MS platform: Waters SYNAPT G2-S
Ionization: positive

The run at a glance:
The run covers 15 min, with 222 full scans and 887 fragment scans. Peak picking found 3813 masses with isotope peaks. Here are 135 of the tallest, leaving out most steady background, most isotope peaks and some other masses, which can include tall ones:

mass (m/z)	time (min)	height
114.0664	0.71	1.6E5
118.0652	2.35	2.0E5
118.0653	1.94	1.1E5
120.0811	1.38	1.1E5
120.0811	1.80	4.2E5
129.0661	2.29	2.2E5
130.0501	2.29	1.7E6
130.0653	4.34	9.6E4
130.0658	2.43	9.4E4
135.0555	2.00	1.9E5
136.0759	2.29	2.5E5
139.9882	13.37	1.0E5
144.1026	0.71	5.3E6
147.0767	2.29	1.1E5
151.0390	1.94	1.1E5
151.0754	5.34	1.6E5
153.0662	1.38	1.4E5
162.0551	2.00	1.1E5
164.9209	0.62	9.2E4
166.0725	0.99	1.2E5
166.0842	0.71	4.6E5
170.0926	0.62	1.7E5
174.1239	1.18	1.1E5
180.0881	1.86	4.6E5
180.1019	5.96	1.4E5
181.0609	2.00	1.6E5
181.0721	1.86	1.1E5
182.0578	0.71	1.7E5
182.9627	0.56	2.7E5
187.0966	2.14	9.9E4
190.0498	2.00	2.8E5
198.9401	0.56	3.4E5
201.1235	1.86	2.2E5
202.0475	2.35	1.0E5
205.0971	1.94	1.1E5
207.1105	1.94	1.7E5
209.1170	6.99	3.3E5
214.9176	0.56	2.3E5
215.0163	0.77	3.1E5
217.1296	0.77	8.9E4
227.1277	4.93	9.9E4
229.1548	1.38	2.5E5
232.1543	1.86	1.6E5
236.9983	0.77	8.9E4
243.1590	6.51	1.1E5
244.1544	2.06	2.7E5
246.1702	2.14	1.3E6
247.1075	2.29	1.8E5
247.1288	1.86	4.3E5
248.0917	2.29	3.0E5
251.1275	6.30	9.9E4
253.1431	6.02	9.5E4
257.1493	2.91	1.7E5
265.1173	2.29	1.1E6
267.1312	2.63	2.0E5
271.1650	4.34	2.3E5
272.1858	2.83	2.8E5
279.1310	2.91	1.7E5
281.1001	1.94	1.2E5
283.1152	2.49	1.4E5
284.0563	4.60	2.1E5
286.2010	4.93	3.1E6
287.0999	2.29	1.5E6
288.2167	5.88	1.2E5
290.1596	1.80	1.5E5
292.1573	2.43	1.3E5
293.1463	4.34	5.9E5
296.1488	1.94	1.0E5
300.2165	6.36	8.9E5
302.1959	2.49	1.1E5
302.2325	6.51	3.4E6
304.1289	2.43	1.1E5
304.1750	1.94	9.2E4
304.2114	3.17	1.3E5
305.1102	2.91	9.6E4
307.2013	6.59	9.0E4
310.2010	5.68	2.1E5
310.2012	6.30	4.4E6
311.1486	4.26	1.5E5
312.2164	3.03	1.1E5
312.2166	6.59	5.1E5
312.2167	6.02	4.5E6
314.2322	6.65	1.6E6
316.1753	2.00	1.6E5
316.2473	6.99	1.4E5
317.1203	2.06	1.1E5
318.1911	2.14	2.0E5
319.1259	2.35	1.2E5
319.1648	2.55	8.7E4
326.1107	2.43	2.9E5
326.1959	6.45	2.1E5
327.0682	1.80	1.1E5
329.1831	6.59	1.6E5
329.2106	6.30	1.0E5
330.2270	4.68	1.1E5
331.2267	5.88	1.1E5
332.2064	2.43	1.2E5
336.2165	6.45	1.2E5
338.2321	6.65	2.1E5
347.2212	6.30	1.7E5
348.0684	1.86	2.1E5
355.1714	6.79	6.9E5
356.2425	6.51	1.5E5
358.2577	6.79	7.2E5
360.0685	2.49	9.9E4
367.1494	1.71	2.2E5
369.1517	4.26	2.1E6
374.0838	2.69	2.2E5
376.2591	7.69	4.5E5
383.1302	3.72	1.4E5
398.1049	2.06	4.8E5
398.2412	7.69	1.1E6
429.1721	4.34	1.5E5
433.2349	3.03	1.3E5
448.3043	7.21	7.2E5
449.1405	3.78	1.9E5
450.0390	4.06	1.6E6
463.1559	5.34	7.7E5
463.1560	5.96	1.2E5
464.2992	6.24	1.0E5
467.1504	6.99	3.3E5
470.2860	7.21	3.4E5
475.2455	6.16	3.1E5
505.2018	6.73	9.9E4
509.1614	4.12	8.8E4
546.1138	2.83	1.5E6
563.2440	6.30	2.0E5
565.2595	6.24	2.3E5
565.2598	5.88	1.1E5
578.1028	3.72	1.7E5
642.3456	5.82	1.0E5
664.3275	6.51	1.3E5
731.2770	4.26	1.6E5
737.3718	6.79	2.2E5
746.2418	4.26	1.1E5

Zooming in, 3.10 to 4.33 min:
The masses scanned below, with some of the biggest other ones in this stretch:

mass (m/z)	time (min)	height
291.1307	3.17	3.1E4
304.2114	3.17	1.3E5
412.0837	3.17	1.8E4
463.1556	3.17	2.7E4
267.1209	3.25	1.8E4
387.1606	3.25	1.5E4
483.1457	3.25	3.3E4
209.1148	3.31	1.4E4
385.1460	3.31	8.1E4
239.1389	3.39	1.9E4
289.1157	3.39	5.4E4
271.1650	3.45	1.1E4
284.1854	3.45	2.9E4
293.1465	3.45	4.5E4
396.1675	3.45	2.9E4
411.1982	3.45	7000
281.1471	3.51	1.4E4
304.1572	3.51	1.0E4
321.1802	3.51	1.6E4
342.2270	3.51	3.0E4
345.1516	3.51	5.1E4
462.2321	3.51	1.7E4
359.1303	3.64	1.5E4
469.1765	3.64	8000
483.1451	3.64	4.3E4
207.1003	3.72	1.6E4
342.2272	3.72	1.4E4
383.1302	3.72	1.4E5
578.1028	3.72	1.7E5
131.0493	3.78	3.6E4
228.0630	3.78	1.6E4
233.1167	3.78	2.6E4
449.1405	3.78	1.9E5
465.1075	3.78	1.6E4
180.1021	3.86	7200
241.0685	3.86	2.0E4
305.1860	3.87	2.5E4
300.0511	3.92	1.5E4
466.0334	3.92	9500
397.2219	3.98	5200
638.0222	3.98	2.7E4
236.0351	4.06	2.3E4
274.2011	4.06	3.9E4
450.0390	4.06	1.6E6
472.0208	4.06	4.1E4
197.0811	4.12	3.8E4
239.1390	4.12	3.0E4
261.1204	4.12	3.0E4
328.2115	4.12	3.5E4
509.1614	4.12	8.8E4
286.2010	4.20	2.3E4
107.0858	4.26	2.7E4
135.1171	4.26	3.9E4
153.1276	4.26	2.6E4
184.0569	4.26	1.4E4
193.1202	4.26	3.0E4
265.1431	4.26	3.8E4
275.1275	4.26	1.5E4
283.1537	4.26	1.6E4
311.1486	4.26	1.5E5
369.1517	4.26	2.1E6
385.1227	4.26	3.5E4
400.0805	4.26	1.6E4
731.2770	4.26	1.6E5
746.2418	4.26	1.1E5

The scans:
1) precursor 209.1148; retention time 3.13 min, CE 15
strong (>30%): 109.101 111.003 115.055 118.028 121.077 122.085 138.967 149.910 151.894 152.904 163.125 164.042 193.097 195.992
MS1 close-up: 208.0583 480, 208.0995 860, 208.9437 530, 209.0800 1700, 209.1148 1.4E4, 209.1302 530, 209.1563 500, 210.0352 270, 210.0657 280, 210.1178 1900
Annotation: Low-mass fragments fit 109.101 C8H13+.

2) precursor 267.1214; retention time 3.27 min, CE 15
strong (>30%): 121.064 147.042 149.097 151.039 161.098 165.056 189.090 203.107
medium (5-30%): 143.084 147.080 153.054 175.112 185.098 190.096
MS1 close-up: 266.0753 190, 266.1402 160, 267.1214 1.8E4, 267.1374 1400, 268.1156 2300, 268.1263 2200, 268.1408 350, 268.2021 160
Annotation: Best ion formula, uncertain: C14H19O5+.
Peak assignments: 121.064 = C8H9O+ | 147.080 = C10H11O+ | 149.097 = C10H13O+ | 151.039 = C8H7O3+ | 153.054 = C8H9O3+ | 165.056 = C9H9O3+ | 175.112 = C12H15O+ (C2H4O4 lost) | 185.098 = C13H13O+ | 189.090 = C12H13O2+ (C2H6O3 lost) | 203.107 = C13H15O2+ (CH2O2 + H2O lost)

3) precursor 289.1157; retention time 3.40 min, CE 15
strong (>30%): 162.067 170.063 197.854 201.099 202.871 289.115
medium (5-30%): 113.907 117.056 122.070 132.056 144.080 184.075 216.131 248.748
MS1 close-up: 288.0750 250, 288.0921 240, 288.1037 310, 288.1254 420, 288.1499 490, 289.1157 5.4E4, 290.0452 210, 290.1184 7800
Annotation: No annotation.

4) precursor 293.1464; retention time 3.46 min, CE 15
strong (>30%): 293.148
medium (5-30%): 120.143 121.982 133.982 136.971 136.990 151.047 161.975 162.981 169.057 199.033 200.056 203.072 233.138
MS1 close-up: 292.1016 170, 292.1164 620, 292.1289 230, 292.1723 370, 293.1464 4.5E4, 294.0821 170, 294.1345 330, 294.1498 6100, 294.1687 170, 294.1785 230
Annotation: Best ion formula, uncertain: C13H22N2NaO4+. This spectrum alone may not be enough to confirm it.

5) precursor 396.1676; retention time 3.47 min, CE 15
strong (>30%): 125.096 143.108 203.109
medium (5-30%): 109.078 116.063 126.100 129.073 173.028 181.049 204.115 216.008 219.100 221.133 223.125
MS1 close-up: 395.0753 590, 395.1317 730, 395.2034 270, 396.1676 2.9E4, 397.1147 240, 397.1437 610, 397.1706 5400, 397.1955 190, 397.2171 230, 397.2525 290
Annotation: Best ion formula, uncertain: C16H30NO8S+. A better scan would help confirm this.
Peak assignments: 125.096 = C8H13O+ | 129.073 = C7H13S+ | 143.108 = C8H15O2+ | 181.049 = C9H9O4+ | 203.109 = C10H19O2S+ | 219.100 = C13H15O3+

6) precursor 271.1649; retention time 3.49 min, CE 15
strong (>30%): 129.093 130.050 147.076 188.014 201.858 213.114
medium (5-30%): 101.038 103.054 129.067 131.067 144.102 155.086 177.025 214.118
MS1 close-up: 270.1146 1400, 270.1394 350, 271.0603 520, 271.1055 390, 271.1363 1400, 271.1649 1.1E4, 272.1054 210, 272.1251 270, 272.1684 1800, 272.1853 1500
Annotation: Low-mass fragments fit 147.076 C5H11N2O3+, 130.050 C5H8NO3+.

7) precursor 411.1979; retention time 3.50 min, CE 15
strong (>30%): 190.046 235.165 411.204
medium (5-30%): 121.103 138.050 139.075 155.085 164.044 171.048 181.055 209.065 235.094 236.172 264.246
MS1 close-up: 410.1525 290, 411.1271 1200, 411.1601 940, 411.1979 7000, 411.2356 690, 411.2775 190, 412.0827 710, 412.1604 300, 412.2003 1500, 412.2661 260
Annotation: Mass differences fit C6H8O6 to 235.165. Low-mass fragments fit 155.085 C12H11+.

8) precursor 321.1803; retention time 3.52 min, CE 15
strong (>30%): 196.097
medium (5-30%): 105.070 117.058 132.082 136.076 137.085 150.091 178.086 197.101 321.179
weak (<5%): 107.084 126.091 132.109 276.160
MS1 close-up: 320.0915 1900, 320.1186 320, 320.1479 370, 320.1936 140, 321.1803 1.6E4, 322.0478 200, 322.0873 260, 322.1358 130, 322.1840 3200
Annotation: Best ion formula, uncertain: C17H25N2O4+. This spectrum alone may not be enough to confirm it.
Peak assignments: 105.070 = C8H9+ | 126.091 = C7H12NO+ | 132.082 = C9H10N+ | 136.076 = C8H10NO+ | 150.091 = C9H12NO+ | 178.086 = C10H12NO2+ | 196.097 = C10H14NO3+ | 321.179 = C17H25N2O4+ precursor

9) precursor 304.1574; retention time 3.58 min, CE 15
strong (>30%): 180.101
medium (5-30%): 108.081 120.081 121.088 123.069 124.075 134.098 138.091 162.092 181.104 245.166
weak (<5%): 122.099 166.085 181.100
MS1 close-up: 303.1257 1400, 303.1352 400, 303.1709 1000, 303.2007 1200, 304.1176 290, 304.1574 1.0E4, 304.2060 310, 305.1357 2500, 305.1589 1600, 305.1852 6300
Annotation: Candidate ion formulas, none certain: C14H26NO4S+, score 0.59. Top candidate: [M+H]+ of C14H25NO4S. Under C14H26NO4S+: assigned ions: 180.101 C10H14NO2+, 166.085 C9H12NO2+, 162.092 C10H12NO+, 138.091 C8H12NO+, 134.098 C9H12N+, 124.075 C7H10NO+, 120.081 C8H10N+, 108.081 C7H10N+.

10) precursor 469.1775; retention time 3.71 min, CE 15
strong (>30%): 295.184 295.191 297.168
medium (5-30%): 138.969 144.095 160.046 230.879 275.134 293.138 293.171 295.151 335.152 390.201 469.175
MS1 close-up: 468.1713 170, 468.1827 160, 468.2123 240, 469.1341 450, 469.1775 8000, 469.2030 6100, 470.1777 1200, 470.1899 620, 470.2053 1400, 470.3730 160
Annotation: No annotation. The spectrum may be mixed.

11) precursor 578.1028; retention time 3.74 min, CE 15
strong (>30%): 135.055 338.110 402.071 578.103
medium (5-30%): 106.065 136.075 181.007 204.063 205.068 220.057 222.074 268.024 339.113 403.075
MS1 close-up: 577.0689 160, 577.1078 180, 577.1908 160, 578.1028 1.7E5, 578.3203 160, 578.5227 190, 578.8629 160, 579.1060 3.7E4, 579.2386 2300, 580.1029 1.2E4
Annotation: Mass differences fit C6H8O6 to 402.071. Low-mass fragments fit 106.065 C7H8N+.

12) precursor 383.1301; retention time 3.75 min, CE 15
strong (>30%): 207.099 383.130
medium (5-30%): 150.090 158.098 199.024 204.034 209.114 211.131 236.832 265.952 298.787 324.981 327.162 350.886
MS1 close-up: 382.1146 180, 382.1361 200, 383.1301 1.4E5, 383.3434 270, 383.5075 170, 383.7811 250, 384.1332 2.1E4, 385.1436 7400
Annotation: Best ion formula, uncertain: C16H24NaO9+. A better scan would help confirm this.
Peak assignments: 199.024 = C8H7O6+ | 207.099 = C10H16NaO3+ | 209.114 = C10H18NaO3+ | 211.131 = C10H20NaO3+ | 383.130 = C16H24NaO9+ precursor

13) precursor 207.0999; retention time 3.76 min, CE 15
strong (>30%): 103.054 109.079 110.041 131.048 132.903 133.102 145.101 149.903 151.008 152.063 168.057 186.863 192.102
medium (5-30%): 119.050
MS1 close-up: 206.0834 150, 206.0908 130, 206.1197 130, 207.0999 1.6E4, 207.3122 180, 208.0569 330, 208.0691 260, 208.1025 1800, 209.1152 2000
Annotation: Elutes with scan 12, whose fragments include this mass, so it may be a piece broken off in the ion source. From this scan alone: Low-mass fragments fit 145.101 C11H13+.

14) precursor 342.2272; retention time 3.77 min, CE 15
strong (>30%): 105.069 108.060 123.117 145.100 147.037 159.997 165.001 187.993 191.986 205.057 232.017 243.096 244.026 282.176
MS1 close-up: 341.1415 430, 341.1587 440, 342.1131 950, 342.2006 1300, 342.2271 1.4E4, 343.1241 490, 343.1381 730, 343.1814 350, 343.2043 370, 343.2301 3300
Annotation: Best ion formula, uncertain: C18H32NO5+. A better scan would help confirm this. Some main peaks are unassigned, so the spectrum may be mixed.

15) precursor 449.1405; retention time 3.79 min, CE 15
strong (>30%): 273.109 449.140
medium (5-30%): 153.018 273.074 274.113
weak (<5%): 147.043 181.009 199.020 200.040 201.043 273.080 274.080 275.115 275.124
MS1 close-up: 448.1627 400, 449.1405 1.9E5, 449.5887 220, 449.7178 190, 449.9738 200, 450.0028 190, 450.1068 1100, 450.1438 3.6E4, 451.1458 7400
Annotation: Likely formula C20H26O10 ([M+Na]+, ion C20H26NaO10+).
Peak assignments: 153.018 = C7H5O4+ | 199.020 = C6H8NaO6+ | 273.080 = C8H17O10+ | 273.109 = C14H18NaO4+ | 449.140 = C20H26NaO10+ precursor

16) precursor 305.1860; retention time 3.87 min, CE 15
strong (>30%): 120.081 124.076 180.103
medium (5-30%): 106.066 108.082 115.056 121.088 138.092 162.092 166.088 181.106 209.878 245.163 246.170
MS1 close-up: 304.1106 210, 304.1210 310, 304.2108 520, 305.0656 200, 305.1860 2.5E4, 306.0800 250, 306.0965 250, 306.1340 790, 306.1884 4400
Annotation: Best ion formula, uncertain: C17H25N2O3+.
Peak assignments: 106.066 = C7H8N+ | 108.082 = C7H10N+ | 115.056 = C9H7+ | 120.081 = C8H10N+ | 124.076 = C7H10NO+ | 138.092 = C8H12NO+ | 162.092 = C10H12NO+ | 180.103 = C10H14NO2+ | 245.163 = C15H21N2O+ (C2H4O2 lost)

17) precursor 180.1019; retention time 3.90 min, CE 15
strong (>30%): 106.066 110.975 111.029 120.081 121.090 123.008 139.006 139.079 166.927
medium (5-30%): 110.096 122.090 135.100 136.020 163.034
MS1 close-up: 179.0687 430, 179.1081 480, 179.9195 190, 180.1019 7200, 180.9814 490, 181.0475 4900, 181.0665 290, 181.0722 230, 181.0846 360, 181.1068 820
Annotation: The ion is C10H14NO2+. Some main peaks are unassigned, so the spectrum may be mixed.

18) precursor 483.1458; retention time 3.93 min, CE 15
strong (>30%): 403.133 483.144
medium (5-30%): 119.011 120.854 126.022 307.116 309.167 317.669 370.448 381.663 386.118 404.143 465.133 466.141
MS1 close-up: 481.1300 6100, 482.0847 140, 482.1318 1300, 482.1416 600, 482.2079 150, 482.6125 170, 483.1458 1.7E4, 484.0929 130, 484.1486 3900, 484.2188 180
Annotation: Best ion formula, uncertain: C20H28NaO12+. A better scan would help confirm this.
Peak assignments: 119.011 = C5H4NaO2+ | 307.116 = C14H20NaO6+ | 403.133 = C19H24NaO8+ (CH4O4 lost) | 465.133 = C20H26NaO11+ (H2O lost) | 483.144 = C20H28NaO12+ precursor

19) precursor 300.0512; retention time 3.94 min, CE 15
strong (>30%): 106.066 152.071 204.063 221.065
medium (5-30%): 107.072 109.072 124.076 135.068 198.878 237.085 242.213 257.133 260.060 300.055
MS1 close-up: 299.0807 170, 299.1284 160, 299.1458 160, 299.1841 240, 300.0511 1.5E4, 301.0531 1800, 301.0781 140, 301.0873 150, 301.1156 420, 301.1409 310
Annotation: Best ion formula, uncertain: C10H13F3NO4S+.
Peak assignments: 204.063 = C9H9F3NO+ (CH4O3S lost)

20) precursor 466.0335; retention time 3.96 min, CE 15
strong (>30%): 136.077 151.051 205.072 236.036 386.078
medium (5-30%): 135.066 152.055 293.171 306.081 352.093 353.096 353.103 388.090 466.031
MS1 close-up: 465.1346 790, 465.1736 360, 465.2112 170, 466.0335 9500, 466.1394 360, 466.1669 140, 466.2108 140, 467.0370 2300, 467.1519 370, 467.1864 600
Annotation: Best ion formula, uncertain: C16H15F3N3O6S2+.
Candidates for C16H14F3N3O6S2 [M+H]+, with the chance of each: Cc1c(OCC(F)(F)F)ccnc1CSc1nc2ccc(OS(=O)(=O)O)c(O)c2[nH]1 (in silico) 0.05 | Cc1c(OCC(F)(F)F)ccnc1CSc1nc2c(OS(=O)(=O)O)ccc(O)c2[nH]1 (in silico) 0.03 | Cc1c(OCC(F)(F)F)ccnc1CSc1nc2c(OS(=O)(=O)O)c(O)ccc2[nH]1 (in silico) 0.03 | not listed 0.89
Peak assignments: 135.066 = C5H11O4+ | 205.072 = C8H13O6+ | 352.093 = C16H13F3N3O3+ | 353.096 = C16H15F2N2O5+ | 386.078 = C16H15F3N3O3S+ (SO3 lost) | 466.031 = C16H15F3N3O6S2+ precursor

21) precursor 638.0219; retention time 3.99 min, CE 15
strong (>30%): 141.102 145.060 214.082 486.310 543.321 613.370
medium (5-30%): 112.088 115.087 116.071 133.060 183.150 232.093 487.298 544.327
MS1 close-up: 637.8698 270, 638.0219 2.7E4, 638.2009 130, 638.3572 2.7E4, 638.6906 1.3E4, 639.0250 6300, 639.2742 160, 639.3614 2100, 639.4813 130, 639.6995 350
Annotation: Low-mass fragments fit 145.060 C5H9N2O3+, 116.071 C5H10NO2+, 115.087 C5H11N2O+. The spectrum may be mixed.

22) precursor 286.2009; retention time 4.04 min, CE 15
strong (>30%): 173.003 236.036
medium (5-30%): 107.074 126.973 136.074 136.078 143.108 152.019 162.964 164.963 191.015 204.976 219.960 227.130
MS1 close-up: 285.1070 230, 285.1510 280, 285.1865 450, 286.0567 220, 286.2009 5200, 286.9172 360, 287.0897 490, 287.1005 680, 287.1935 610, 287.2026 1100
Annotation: Low-mass fragments fit 143.108 C8H15O2+.

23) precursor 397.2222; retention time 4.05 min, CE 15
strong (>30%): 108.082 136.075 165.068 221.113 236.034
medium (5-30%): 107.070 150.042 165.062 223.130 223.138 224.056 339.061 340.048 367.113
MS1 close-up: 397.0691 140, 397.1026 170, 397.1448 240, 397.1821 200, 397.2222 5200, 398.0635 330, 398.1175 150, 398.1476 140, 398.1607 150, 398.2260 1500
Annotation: Best ion formula, uncertain: C21H33O7+. Another ion of the same compound would help confirm this. Some main peaks are unassigned, so the spectrum may be mixed.

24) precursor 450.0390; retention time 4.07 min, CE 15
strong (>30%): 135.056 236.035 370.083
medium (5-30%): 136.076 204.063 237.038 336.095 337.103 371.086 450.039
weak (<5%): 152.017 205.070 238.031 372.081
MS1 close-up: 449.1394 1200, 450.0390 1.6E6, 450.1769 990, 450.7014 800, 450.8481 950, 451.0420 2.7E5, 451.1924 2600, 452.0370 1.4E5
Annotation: Tentatively Cc1c(OCC(F)(F)F)ccnc1CSc1nc2ccc(OS(=O)(=O)O)cc2[nH]1 or a related isomer (C16H14F3N3O5S2, [M+H]+). Likely class: Benzimidazoles.
Candidates for C16H14F3N3O5S2 [M+H]+, with the chance of each: Cc1c(OCC(F)(F)F)ccnc1CSc1nc2ccc(OS(=O)(=O)O)cc2[nH]1 0.25 | Cc1c(OCC(F)(F)F)ccnc1CSc1nc2c(OS(=O)(=O)O)cccc2[nH]1 0.25 | not listed 0.50
Peak assignments: 336.095 = C16H13F3N3O2+ | 370.083 = C16H15F3N3O2S+ (SO3 lost) | 450.039 = C16H15F3N3O5S2+ precursor

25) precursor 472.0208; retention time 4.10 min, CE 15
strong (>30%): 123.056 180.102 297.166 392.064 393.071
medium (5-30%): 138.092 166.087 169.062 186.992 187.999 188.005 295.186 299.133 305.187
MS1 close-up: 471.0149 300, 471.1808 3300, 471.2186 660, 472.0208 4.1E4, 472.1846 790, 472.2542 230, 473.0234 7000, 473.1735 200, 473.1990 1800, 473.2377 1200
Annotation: Appears at about the same time as scan 24, and the two masses fit one molecule, C16H14F3N3O5S2, as [M+H]+ there and [M+Na]+ here. Tentatively Cc1c(OCC(F)(F)F)ccnc1CSc1nc2ccc(OS(=O)(=O)O)cc2[nH]1 or a related isomer (C16H14F3N3O5S2, [M+Na]+). Another ion of the same compound would help confirm this.
Peak assignments: 180.102 = C10H14NO2+ | 392.064 = C16H14F3N3NaO2S+ (SO3 lost) | 393.071 = C16H13F3N2NaO5+ (HNS2 lost)

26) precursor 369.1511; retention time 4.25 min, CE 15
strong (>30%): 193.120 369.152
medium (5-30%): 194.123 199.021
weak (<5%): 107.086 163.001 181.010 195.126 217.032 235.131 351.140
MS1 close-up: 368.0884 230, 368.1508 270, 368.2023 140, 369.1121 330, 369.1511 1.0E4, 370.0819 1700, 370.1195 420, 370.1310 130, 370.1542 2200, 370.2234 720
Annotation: Likely formula C16H26O8 ([M+Na]+, ion C16H26NaO8+).
Peak assignments: 193.120 = C10H18NaO2+ | 199.021 = C6H8NaO6+ | 217.032 = C6H10NaO7+ | 369.152 = C16H26NaO8+ precursor

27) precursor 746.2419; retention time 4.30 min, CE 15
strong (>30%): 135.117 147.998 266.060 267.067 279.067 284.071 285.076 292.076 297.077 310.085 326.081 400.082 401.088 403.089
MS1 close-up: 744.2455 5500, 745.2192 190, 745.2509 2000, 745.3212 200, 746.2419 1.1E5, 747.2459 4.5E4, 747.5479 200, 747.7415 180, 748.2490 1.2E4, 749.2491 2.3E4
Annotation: Low-mass fragments fit 135.117 C10H15+.

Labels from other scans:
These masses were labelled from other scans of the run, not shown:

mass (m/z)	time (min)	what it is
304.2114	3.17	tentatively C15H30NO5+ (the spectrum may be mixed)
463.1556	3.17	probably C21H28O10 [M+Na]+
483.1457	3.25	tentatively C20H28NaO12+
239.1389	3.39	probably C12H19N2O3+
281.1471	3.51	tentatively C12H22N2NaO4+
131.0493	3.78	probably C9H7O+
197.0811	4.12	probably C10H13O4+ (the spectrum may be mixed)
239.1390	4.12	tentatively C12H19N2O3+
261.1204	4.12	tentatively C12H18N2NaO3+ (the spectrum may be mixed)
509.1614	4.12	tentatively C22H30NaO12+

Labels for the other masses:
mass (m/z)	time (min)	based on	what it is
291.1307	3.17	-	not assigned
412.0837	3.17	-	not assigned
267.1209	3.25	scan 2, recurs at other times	tentatively C14H19O5+ (perhaps background, or a peak's tail)
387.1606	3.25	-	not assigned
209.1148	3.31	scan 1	not assigned
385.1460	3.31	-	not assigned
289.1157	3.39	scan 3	not assigned
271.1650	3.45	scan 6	not assigned
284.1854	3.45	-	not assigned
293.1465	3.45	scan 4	tentatively C13H22N2NaO4+
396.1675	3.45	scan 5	tentatively C16H30NO8S+
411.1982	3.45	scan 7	not assigned
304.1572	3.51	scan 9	not assigned
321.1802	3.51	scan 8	tentatively C17H25N2O4+
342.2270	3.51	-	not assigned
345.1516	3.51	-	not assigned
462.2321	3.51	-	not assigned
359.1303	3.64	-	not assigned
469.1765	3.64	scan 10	not assigned
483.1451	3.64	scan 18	tentatively C20H28NaO12+
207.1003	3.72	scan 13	not assigned
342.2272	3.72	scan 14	tentatively C18H32NO5+ (the spectrum may be mixed)
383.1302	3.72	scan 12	tentatively C16H24NaO9+
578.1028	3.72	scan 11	not assigned
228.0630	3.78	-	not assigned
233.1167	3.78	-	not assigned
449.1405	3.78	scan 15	probably C20H26O10 [M+Na]+
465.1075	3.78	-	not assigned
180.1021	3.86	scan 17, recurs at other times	probably C10H14NO2+ (the spectrum may be mixed) (perhaps background, or a peak's tail)
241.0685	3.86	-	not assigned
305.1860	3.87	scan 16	tentatively C17H25N2O3+
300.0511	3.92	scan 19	tentatively C10H13F3NO4S+
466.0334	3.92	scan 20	tentatively C16H15F3N3O6S2+
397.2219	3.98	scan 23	tentatively C21H33O7+ (the spectrum may be mixed)
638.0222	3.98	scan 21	not assigned
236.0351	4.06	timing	probably an in-source fragment of the molecule that gives 450.0390 (C16H14F3N3O5S2)
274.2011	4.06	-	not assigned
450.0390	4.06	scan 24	tentatively Cc1c(OCC(F)(F)F)ccnc1CSc1nc2ccc(OS(=O)(=O)O)cc2[nH]1 or an isomer, C16H14F3N3O5S2 [M+H]+
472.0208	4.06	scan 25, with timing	probably [M+Na]+ of the molecule that gives 450.0390 (C16H14F3N3O5S2)
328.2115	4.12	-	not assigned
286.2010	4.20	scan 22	not assigned
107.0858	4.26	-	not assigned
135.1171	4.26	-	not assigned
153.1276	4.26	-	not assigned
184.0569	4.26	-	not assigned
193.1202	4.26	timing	probably an in-source fragment of the molecule that gives 369.1517 (C16H26O8)
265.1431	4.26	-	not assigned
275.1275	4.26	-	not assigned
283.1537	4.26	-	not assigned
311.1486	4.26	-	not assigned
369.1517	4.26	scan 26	probably C16H26O8 [M+Na]+
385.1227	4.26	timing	probably [M+K]+ of the molecule that gives 369.1517 (C16H26O8)
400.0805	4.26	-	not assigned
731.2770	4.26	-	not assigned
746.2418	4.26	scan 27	not assigned

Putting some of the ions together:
- At 4.06 min, 3 masses probably come from one molecule, tentatively Cc1c(OCC(F)(F)F)ccnc1CSc1nc2ccc(OS(=O)(=O)O)cc2[nH]1 or an isomer (C16H14F3N3O5S2): 450.0390 [M+H]+, 472.0208 [M+Na]+ and 236.0351 fragment.
- At 4.26 min, 3 masses probably come from one molecule, C16H26O8: 369.1517 [M+Na]+, 385.1227 [M+K]+ and 193.1202 fragment.